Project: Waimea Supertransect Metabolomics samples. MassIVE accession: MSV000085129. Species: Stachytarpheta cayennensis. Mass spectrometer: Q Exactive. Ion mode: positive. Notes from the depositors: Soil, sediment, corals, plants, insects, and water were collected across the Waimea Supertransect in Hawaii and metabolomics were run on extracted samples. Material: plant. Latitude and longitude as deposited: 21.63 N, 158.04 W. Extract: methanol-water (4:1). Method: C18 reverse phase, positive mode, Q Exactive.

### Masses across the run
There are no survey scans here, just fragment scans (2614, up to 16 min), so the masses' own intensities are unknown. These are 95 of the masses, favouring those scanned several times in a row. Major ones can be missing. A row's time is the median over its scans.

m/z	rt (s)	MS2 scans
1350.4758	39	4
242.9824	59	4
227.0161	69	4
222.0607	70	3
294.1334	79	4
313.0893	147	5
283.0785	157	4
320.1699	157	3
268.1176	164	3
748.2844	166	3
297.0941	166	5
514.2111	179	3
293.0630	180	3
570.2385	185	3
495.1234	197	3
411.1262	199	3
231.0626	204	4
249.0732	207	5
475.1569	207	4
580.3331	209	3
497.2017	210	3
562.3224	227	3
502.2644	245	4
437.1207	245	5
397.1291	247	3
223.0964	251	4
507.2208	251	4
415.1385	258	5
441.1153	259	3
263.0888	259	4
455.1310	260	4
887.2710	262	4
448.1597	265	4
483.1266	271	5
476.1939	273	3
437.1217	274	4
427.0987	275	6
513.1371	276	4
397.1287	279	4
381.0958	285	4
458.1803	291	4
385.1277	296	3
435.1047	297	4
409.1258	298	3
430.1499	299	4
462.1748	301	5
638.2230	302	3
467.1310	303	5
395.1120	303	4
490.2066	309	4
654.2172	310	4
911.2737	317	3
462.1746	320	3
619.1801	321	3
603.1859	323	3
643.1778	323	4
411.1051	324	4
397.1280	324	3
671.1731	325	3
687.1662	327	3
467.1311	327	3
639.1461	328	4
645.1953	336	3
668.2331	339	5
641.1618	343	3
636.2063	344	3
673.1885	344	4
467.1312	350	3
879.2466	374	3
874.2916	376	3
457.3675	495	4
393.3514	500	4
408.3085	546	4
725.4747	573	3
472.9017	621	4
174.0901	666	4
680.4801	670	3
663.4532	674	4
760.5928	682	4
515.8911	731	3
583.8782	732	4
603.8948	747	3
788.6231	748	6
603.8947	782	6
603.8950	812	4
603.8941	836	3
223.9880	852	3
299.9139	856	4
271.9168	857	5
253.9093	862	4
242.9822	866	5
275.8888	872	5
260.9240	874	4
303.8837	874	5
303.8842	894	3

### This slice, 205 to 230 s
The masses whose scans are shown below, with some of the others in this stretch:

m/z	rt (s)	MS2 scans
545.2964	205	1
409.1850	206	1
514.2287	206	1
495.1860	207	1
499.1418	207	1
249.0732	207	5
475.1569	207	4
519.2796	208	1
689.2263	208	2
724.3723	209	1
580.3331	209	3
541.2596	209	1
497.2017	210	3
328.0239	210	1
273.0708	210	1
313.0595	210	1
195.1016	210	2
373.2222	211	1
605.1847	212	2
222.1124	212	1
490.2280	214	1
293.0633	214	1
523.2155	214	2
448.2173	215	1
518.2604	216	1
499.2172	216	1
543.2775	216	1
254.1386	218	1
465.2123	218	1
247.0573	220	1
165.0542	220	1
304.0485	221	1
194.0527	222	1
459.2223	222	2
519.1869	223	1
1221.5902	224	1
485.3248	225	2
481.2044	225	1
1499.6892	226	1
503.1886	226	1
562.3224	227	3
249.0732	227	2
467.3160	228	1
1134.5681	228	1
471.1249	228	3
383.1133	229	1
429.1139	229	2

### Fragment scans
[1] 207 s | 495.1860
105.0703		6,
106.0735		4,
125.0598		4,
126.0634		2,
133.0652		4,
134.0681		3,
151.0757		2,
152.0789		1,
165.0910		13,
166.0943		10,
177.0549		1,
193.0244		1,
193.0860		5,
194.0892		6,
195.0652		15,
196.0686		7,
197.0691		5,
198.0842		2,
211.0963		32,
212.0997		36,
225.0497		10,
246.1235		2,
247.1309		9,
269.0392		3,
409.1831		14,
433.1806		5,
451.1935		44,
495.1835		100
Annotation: Tentative composition C22H32NaO11+. Confidence 0.59.
Assigned peaks: 495.1835 C22H32NaO11+ (precursor); 451.1935 C21H32NaO9+; 409.1831 C19H30NaO8+; 247.1309 C13H20NaO3+; 211.0963 C11H15O4+; 195.0652 C10H11O4+; 193.0860 C11H13O3+; 165.0910 C10H13O2+; 133.0652 C9H9O+; 125.0598 C7H9O2+; 105.0703 C8H9+

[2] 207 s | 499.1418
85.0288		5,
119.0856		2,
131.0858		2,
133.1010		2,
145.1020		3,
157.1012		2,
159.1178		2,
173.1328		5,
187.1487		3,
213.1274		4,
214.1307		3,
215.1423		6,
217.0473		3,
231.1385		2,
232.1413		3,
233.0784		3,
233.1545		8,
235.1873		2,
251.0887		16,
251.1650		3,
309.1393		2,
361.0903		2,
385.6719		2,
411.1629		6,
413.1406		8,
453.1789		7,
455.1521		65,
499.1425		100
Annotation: Ion C20H28NaO13+, likely [M+Na]+ of C20H28O13; structure open. Confidence 0.97.
Assigned peaks: 499.1425 C20H28NaO13+ (precursor); 455.1521 C19H28NaO11+; 411.1629 C18H28NaO9+; 251.1650 C15H23O3+; 251.0887 C11H16NaO5+; 233.1545 C15H21O2+; 233.0784 C11H14NaO4+; 213.1274 C15H17O+; 187.1487 C14H19+; 173.1328 C13H17+; 145.1020 C11H13+; 85.0288 C4H5O2+

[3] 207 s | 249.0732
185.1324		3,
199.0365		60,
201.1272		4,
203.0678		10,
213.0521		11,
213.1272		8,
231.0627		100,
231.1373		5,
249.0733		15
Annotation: Tentatively Genipin, COC(=O)C1=COC(O)C2C(CO)=CCC12 (C11H14O5, [M+Na]+). Confidence 0.58.
Assigned peaks: 249.0733 C11H14NaO5+ (precursor); 231.0627 C11H12NaO4+; 203.0678 C10H12NaO3+
Possible structures for C11H14O5 [M+Na]+ (probability): Genipin, COC(=O)C1=COC(O)C2C(CO)=CCC12, p=58%; COC(=O)C1=C2CCC(C)=C2C(O)OC1O, p=7%; none of these, p=35%

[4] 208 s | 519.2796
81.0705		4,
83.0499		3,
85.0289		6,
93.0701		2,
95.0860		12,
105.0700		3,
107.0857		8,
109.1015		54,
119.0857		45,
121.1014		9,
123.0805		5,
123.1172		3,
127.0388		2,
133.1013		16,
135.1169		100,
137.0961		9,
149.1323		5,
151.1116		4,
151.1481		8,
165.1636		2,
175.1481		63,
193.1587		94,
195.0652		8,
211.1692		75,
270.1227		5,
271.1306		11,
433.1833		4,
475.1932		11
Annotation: Ion C25H43O11+, likely [M+H]+ of C25H42O11; structure open. Confidence 0.94. Likely class: Fatty Acyls.
Assigned peaks: 211.1692 C13H23O2+; 195.0652 C10H11O4+; 193.1587 C13H21O+; 175.1481 C13H19+; 151.1481 C11H19+; 149.1323 C11H17+; 137.0961 C9H13O+; 135.1169 C10H15+; 133.1013 C10H13+; 123.0805 C8H11O+; 121.1014 C9H13+; 119.0857 C9H11+; 109.1015 C8H13+; 107.0857 C8H11+; 95.0860 C7H11+; 85.0289 C4H5O2+

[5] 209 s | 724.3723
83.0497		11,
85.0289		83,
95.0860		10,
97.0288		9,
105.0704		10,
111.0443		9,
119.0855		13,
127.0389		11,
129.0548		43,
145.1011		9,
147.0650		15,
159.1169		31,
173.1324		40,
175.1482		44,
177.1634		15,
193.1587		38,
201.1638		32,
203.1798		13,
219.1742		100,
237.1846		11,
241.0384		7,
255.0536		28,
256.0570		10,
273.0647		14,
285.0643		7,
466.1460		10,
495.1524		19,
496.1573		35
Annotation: Ion formula C33H58NO16+; adduct and structure open. Confidence 0.98. Likely class: Prenol lipids.
Assigned peaks: 273.0647 C14H11NO5+•; 255.0536 C14H9NO4+•; 237.1846 C15H25O2+; 219.1742 C15H23O+; 203.1798 C15H23+; 201.1638 C15H21+; 193.1587 C13H21O+; 177.1634 C13H21+; 175.1482 C13H19+; 173.1324 C13H17+; 159.1169 C12H15+; 147.0650 C6H11O4+; 145.1011 C11H13+; 129.0548 C6H9O3+; 127.0389 C6H7O3+; 119.0855 C9H11+; 111.0443 C6H7O2+; 105.0704 C8H9+; 97.0288 C5H5O2+; 95.0860 C7H11+; 85.0289 C4H5O2+; 83.0497 C5H7O+

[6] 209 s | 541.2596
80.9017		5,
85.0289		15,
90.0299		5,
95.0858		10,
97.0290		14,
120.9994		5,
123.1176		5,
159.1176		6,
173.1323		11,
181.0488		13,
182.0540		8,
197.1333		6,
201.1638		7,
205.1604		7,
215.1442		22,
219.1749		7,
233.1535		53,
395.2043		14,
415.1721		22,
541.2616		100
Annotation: Comes out with scan 4, and together they fit one molecule, C25H42O11, as [M+H]+ there and [M+Na]+ here. That would make the ion C25H42NaO11+.
Assigned peaks: 541.2616 C25H42NaO11+ (precursor); 395.2043 C19H32NaO7+; 233.1535 C15H21O2+; 219.1749 C15H23O+; 215.1442 C15H19O+; 201.1638 C15H21+; 197.1333 C15H17+; 173.1323 C13H17+; 159.1176 C12H15+; 123.1176 C9H15+; 97.0290 C5H5O2+; 95.0858 C7H11+; 85.0289 C4H5O2+

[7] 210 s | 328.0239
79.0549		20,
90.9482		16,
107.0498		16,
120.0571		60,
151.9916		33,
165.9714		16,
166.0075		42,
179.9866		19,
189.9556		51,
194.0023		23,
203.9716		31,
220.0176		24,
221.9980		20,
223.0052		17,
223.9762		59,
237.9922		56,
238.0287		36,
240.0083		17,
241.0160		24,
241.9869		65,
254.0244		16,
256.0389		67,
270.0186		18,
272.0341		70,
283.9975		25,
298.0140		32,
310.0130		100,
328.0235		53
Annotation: Reads as iron adduct ion (FeC12H16O7+). Confidence 0.83.

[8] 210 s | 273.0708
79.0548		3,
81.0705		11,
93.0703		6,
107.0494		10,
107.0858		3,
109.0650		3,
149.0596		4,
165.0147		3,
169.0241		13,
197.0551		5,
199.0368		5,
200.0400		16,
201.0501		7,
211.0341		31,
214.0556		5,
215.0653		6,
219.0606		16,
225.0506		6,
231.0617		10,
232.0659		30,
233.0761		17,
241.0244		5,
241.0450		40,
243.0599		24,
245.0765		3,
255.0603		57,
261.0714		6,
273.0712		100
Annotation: Candidate ion formulas, none certain: C13H18ClO2S+ 0.22. Neutral losses: H2O to 255.0603, CH2O to 243.0599, CH4O to 241.0450, C2H2O to 231.0617. By mass alone: 107.0858 C8H11+, 107.0494 C7H7O+, 93.0703 C7H9+, 81.0705 C6H9+, 79.0548 C6H7+.

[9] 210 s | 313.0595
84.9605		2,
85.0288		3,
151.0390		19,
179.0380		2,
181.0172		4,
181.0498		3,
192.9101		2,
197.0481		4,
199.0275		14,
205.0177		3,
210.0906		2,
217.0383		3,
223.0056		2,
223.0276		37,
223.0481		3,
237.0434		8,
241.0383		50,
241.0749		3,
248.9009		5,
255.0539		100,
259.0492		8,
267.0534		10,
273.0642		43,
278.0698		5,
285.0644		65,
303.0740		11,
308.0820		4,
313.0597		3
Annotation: Likely metal adduct ion. Confidence 0.58.

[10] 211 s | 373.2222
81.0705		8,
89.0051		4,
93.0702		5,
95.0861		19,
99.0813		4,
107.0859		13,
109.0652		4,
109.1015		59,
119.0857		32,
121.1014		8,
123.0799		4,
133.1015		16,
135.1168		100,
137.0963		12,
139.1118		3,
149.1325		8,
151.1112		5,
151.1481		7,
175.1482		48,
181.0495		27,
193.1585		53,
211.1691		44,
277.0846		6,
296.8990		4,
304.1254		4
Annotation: Ion C19H33O7+, likely [M+H]+ of C19H32O7; structure open. Confidence 0.96. Likely class: Fatty Acyls.
Assigned peaks: 211.1691 C13H23O2+; 193.1585 C13H21O+; 181.0495 C9H9O4+; 175.1482 C13H19+; 151.1481 C11H19+; 151.1112 C10H15O+; 149.1325 C11H17+; 137.0963 C9H13O+; 135.1168 C10H15+; 133.1015 C10H13+; 123.0799 C8H11O+; 121.1014 C9H13+; 119.0857 C9H11+; 109.1015 C8H13+; 109.0652 C7H9O+; 107.0859 C8H11+; 95.0861 C7H11+; 93.0702 C7H9+; 81.0705 C6H9+
Possible structures for C19H32O7 [M+H]+ (probability): CC1=CC(=O)CC(C)(C)C1CCC(C)OC1OC(CO)C(O)C(O)C1O, p=12%; none of these, p=88%

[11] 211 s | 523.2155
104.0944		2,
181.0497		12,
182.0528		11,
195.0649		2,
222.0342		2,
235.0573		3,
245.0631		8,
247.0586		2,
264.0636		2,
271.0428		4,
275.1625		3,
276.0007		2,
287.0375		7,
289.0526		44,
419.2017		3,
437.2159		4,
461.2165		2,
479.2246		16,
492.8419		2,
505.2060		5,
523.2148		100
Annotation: Ion C24H36NaO11+, likely [M+Na]+ of C24H36O11; structure open.

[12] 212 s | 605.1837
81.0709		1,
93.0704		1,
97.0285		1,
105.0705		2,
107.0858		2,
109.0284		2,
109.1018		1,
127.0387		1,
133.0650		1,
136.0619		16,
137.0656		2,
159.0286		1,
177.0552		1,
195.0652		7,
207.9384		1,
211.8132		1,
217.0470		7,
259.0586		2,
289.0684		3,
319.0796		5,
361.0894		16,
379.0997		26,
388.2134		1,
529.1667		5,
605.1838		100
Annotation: Ion C27H34NaO14+, likely [M+Na]+ of C27H34O14; structure open. Confidence 0.95.
Assigned peaks: 605.1838 C27H34NaO14+ (precursor); 379.0997 C16H20NaO9+; 361.0894 C16H18NaO8+; 319.0796 C14H16NaO7+; 289.0684 C13H14NaO6+; 259.0586 C12H12NaO5+; 217.0470 C10H10NaO4+; 195.0652 C10H11O4+; 177.0552 C10H9O3+; 133.0650 C9H9O+; 127.0387 C6H7O3+; 109.0284 C6H5O2+; 107.0858 C8H11+; 105.0705 C8H9+; 93.0704 C7H9+

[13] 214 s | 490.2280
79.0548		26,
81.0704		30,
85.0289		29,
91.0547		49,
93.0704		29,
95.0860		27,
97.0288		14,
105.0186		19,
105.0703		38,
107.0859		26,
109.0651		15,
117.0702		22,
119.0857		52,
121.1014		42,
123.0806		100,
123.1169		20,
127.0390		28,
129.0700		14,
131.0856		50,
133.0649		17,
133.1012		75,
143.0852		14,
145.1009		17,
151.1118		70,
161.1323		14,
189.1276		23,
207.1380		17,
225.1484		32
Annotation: Ion C22H36NO11+, likely [M+NH4]+ of C22H32O11; structure open. Confidence 0.99.
Assigned peaks: 225.1484 C13H21O3+; 207.1380 C13H19O2+; 189.1276 C13H17O+; 161.1323 C12H17+; 151.1118 C10H15O+; 145.1009 C11H13+; 143.0852 C11H11+; 133.1012 C10H13+; 133.0649 C9H9O+; 131.0856 C10H11+; 129.0700 C10H9+; 127.0390 C6H7O3+; 123.1169 C9H15+; 123.0806 C8H11O+; 121.1014 C9H13+; 119.0857 C9H11+; 117.0702 C9H9+; 109.0651 C7H9O+; 107.0859 C8H11+; 105.0703 C8H9+; 105.0186 C3H5O4+; 97.0288 C5H5O2+; 95.0860 C7H11+; 93.0704 C7H9+; 91.0547 C7H7+; 85.0289 C4H5O2+; 81.0704 C6H9+; 79.0548 C6H7+

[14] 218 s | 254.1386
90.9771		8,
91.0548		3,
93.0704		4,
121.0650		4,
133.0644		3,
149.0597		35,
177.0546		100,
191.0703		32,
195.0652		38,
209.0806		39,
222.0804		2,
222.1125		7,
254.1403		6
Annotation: Ion formula C13H20NO4+; adduct and structure open. Another ion of the same compound would help confirm this. Confidence 0.92.
Assigned peaks: 254.1403 C13H20NO4+ (precursor); 222.1125 C12H16NO3+; 209.0806 C11H13O4+; 195.0652 C10H11O4+; 191.0703 C11H11O3+; 177.0546 C10H9O3+; 149.0597 C9H9O2+; 93.0704 C7H9+

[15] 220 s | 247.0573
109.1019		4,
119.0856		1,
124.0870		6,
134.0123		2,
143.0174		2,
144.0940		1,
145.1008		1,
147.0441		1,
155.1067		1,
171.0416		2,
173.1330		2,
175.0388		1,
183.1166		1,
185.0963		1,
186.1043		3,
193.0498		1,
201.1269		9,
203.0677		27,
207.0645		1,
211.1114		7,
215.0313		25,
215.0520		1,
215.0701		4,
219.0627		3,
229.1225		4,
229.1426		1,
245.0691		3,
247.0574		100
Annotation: Ion C11H12NaO5+, likely [M+Na]+ of C11H12O5; structure open. Confidence 0.97.
Assigned peaks: 247.0574 C11H12NaO5+ (precursor); 219.0627 C10H12NaO4+; 215.0313 C10H8NaO4+; 203.0677 C10H12NaO3+; 175.0388 C10H7O3+; 171.0416 C9H8NaO2+
Possible structures for C11H12O5 [M+Na]+ (probability): Elenolide, CC=C(C=O)C1CC(=O)OC=C1C(=O)OC, p=10%; none of these, p=90%

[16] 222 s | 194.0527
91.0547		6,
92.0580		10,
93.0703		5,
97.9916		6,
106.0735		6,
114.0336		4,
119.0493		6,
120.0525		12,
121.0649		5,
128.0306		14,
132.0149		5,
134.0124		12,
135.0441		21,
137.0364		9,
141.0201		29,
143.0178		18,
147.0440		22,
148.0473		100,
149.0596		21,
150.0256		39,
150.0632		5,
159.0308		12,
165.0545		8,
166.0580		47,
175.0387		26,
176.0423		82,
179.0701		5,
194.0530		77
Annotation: Ion formula C10H9O4+; adduct and structure open. What was isolated is the M+1 isotope of that ion.

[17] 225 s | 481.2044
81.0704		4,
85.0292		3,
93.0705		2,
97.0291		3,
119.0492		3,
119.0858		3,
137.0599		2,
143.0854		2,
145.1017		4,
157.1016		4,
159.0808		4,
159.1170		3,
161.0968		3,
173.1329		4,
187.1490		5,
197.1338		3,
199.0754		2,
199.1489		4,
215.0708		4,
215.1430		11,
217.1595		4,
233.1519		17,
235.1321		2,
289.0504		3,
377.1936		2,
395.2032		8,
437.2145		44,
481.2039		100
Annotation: Ion C22H34NaO10+, likely [M+Na]+ of C22H34O10; structure open. This scan alone may not settle the call. Confidence 0.91.
Assigned peaks: 481.2039 C22H34NaO10+ (precursor); 437.2145 C21H34NaO8+; 377.1936 C19H30NaO6+; 233.1519 C13H22NaO2+; 217.1595 C15H21O+; 215.1430 C15H19O+; 215.0708 C13H11O3+; 199.1489 C15H19+; 199.0754 C13H11O2+; 197.1338 C15H17+; 187.1490 C14H19+; 173.1329 C13H17+; 161.0968 C11H13O+; 159.1170 C12H15+; 159.0808 C11H11O+; 157.1016 C12H13+; 145.1017 C11H13+; 143.0854 C11H11+; 137.0599 C8H9O2+; 119.0858 C9H11+; 119.0492 C8H7O+; 97.0291 C5H5O2+; 93.0705 C7H9+; 85.0292 C4H5O2+; 81.0704 C6H9+

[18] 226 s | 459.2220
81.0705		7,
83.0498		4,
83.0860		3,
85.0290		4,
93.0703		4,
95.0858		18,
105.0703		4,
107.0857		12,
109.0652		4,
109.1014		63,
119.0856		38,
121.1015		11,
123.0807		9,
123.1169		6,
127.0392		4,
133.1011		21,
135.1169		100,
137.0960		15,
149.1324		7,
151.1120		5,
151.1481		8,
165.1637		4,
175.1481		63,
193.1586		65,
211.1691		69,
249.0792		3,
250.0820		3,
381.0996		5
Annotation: Comes out with scan 17, and together they fit one molecule, C22H34O10, as [M+Na]+ there and [M+H]+ here. [M+H]+ of C22H34O10; a weak lead is CC1=CC(=O)CC(C)(C)C1CCC(C)OC1OC(COC(=O)CC(=O)O)C(O)C(O)C1O or something close to it. Confidence 0.69.
Assigned peaks: 211.1691 C13H23O2+; 193.1586 C13H21O+; 175.1481 C13H19+; 151.1481 C11H19+; 151.1120 C10H15O+; 149.1324 C11H17+; 137.0960 C9H13O+; 135.1169 C10H15+; 133.1011 C10H13+; 123.1169 C9H15+; 123.0807 C8H11O+; 121.1015 C9H13+; 119.0856 C9H11+; 109.1014 C8H13+; 107.0857 C8H11+; 105.0703 C8H9+; 95.0858 C7H11+; 85.0290 C4H5O2+; 83.0498 C5H7O+; 81.0705 C6H9+

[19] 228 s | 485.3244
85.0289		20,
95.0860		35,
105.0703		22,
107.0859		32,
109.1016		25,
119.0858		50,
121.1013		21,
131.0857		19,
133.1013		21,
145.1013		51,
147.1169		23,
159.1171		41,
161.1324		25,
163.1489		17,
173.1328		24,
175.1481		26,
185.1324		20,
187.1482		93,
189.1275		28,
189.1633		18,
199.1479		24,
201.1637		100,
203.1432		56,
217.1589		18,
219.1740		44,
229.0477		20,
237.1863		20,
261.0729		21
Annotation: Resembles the [M+H-H2O]+ spectrum of Asiatic Acid (CC1CCC2(C(=O)O)CCC3(C)C(=CCC4C5(C)CC(O)C(O)C(C)(CO)C5CCC43C)C2C1C, m/z 471.3469); the precursor differs by +O -H2. Ion formula C30H45O5+. The link is tentative.
Assigned peaks: 219.1740 C15H23O+; 217.1589 C15H21O+; 203.1432 C14H19O+; 201.1637 C15H21+; 199.1479 C15H19+; 189.1633 C14H21+; 189.1275 C13H17O+; 187.1482 C14H19+; 175.1481 C13H19+; 173.1328 C13H17+; 163.1489 C12H19+; 161.1324 C12H17+; 159.1171 C12H15+; 147.1169 C11H15+; 145.1013 C11H13+; 133.1013 C10H13+; 131.0857 C10H11+; 121.1013 C9H13+; 119.0858 C9H11+; 109.1016 C8H13+; 107.0859 C8H11+; 105.0703 C8H9+; 95.0860 C7H11+

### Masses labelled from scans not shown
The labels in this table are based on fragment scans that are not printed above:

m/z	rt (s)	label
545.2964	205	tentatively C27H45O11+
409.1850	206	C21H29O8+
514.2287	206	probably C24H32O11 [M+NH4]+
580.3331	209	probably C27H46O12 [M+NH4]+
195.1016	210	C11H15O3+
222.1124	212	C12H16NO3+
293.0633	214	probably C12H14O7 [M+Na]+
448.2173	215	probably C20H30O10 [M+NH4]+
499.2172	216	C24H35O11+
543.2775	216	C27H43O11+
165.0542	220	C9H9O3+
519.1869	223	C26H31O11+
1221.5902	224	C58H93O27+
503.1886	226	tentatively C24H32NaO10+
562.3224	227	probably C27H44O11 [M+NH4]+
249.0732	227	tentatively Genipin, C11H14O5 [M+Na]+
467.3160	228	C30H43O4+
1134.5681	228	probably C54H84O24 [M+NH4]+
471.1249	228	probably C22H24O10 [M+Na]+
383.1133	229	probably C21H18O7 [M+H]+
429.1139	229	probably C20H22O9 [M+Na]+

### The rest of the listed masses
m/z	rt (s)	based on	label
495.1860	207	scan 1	tentatively C22H32NaO11+
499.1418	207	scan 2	probably C20H28O13 [M+Na]+
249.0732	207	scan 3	tentatively Genipin, C11H14O5 [M+Na]+
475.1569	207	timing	probably [2M+Na]+ of the molecule that gives 249.0732 (tentatively Genipin)
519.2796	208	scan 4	probably C25H42O11 [M+H]+
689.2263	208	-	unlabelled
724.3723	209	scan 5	C33H58NO16+
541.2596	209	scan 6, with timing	probably [M+Na]+ of the molecule that gives 519.2796 (C25H42O11)
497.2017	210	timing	probably [M+H]+ of the molecule that gives 514.2287 (C24H32O11)
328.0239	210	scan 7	probably an iron adduct ion
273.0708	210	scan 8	unlabelled
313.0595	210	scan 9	probably a metal adduct ion
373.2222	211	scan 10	probably C19H32O7 [M+H]+
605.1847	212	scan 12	probably C27H34O14 [M+Na]+
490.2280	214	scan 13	probably C22H32O11 [M+NH4]+
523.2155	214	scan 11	probably C24H36O11 [M+Na]+
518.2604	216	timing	probably [M+NH4]+ of the molecule that gives 523.2155 (C24H36O11)
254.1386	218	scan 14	probably C13H20NO4+
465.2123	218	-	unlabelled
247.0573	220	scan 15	probably C11H12O5 [M+Na]+
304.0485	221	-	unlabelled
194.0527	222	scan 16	perhaps an isotope peak of C10H9O4+
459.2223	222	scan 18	tentatively CC1=CC(=O)CC(C)(C)C1CCC(C)OC1OC(COC(=O)CC(=O)O)C(O)C(O)C1O or an isomer, C22H34O10 [M+H]+
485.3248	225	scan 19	C30H45O5+
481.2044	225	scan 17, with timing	probably [M+Na]+ of the molecule that gives 459.2223 (C22H34O10)
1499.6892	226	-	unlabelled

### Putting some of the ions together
- At 206 s, 2 masses probably come from one molecule, C24H32O11: 514.2287 [M+NH4]+ and 497.2017 [M+H]+.
- At 207 s, 2 masses probably come from one molecule, tentatively Genipin (C11H14O5): 249.0732 [M+Na]+ and 475.1569 [2M+Na]+.
- At 208 s, 2 masses probably come from one molecule, C25H42O11: 519.2796 [M+H]+ and 541.2596 [M+Na]+.
- At 214 s, 2 masses probably come from one molecule, C24H36O11: 523.2155 [M+Na]+ and 518.2604 [M+NH4]+.
- At 222 s, 2 masses probably come from one molecule, tentatively CC1=CC(=O)CC(C)(C)C1CCC(C)OC1OC(COC(=O)CC(=O)O)C(O)C(O)C1O or an isomer (C22H34O10): 459.2223 [M+H]+ and 481.2044 [M+Na]+.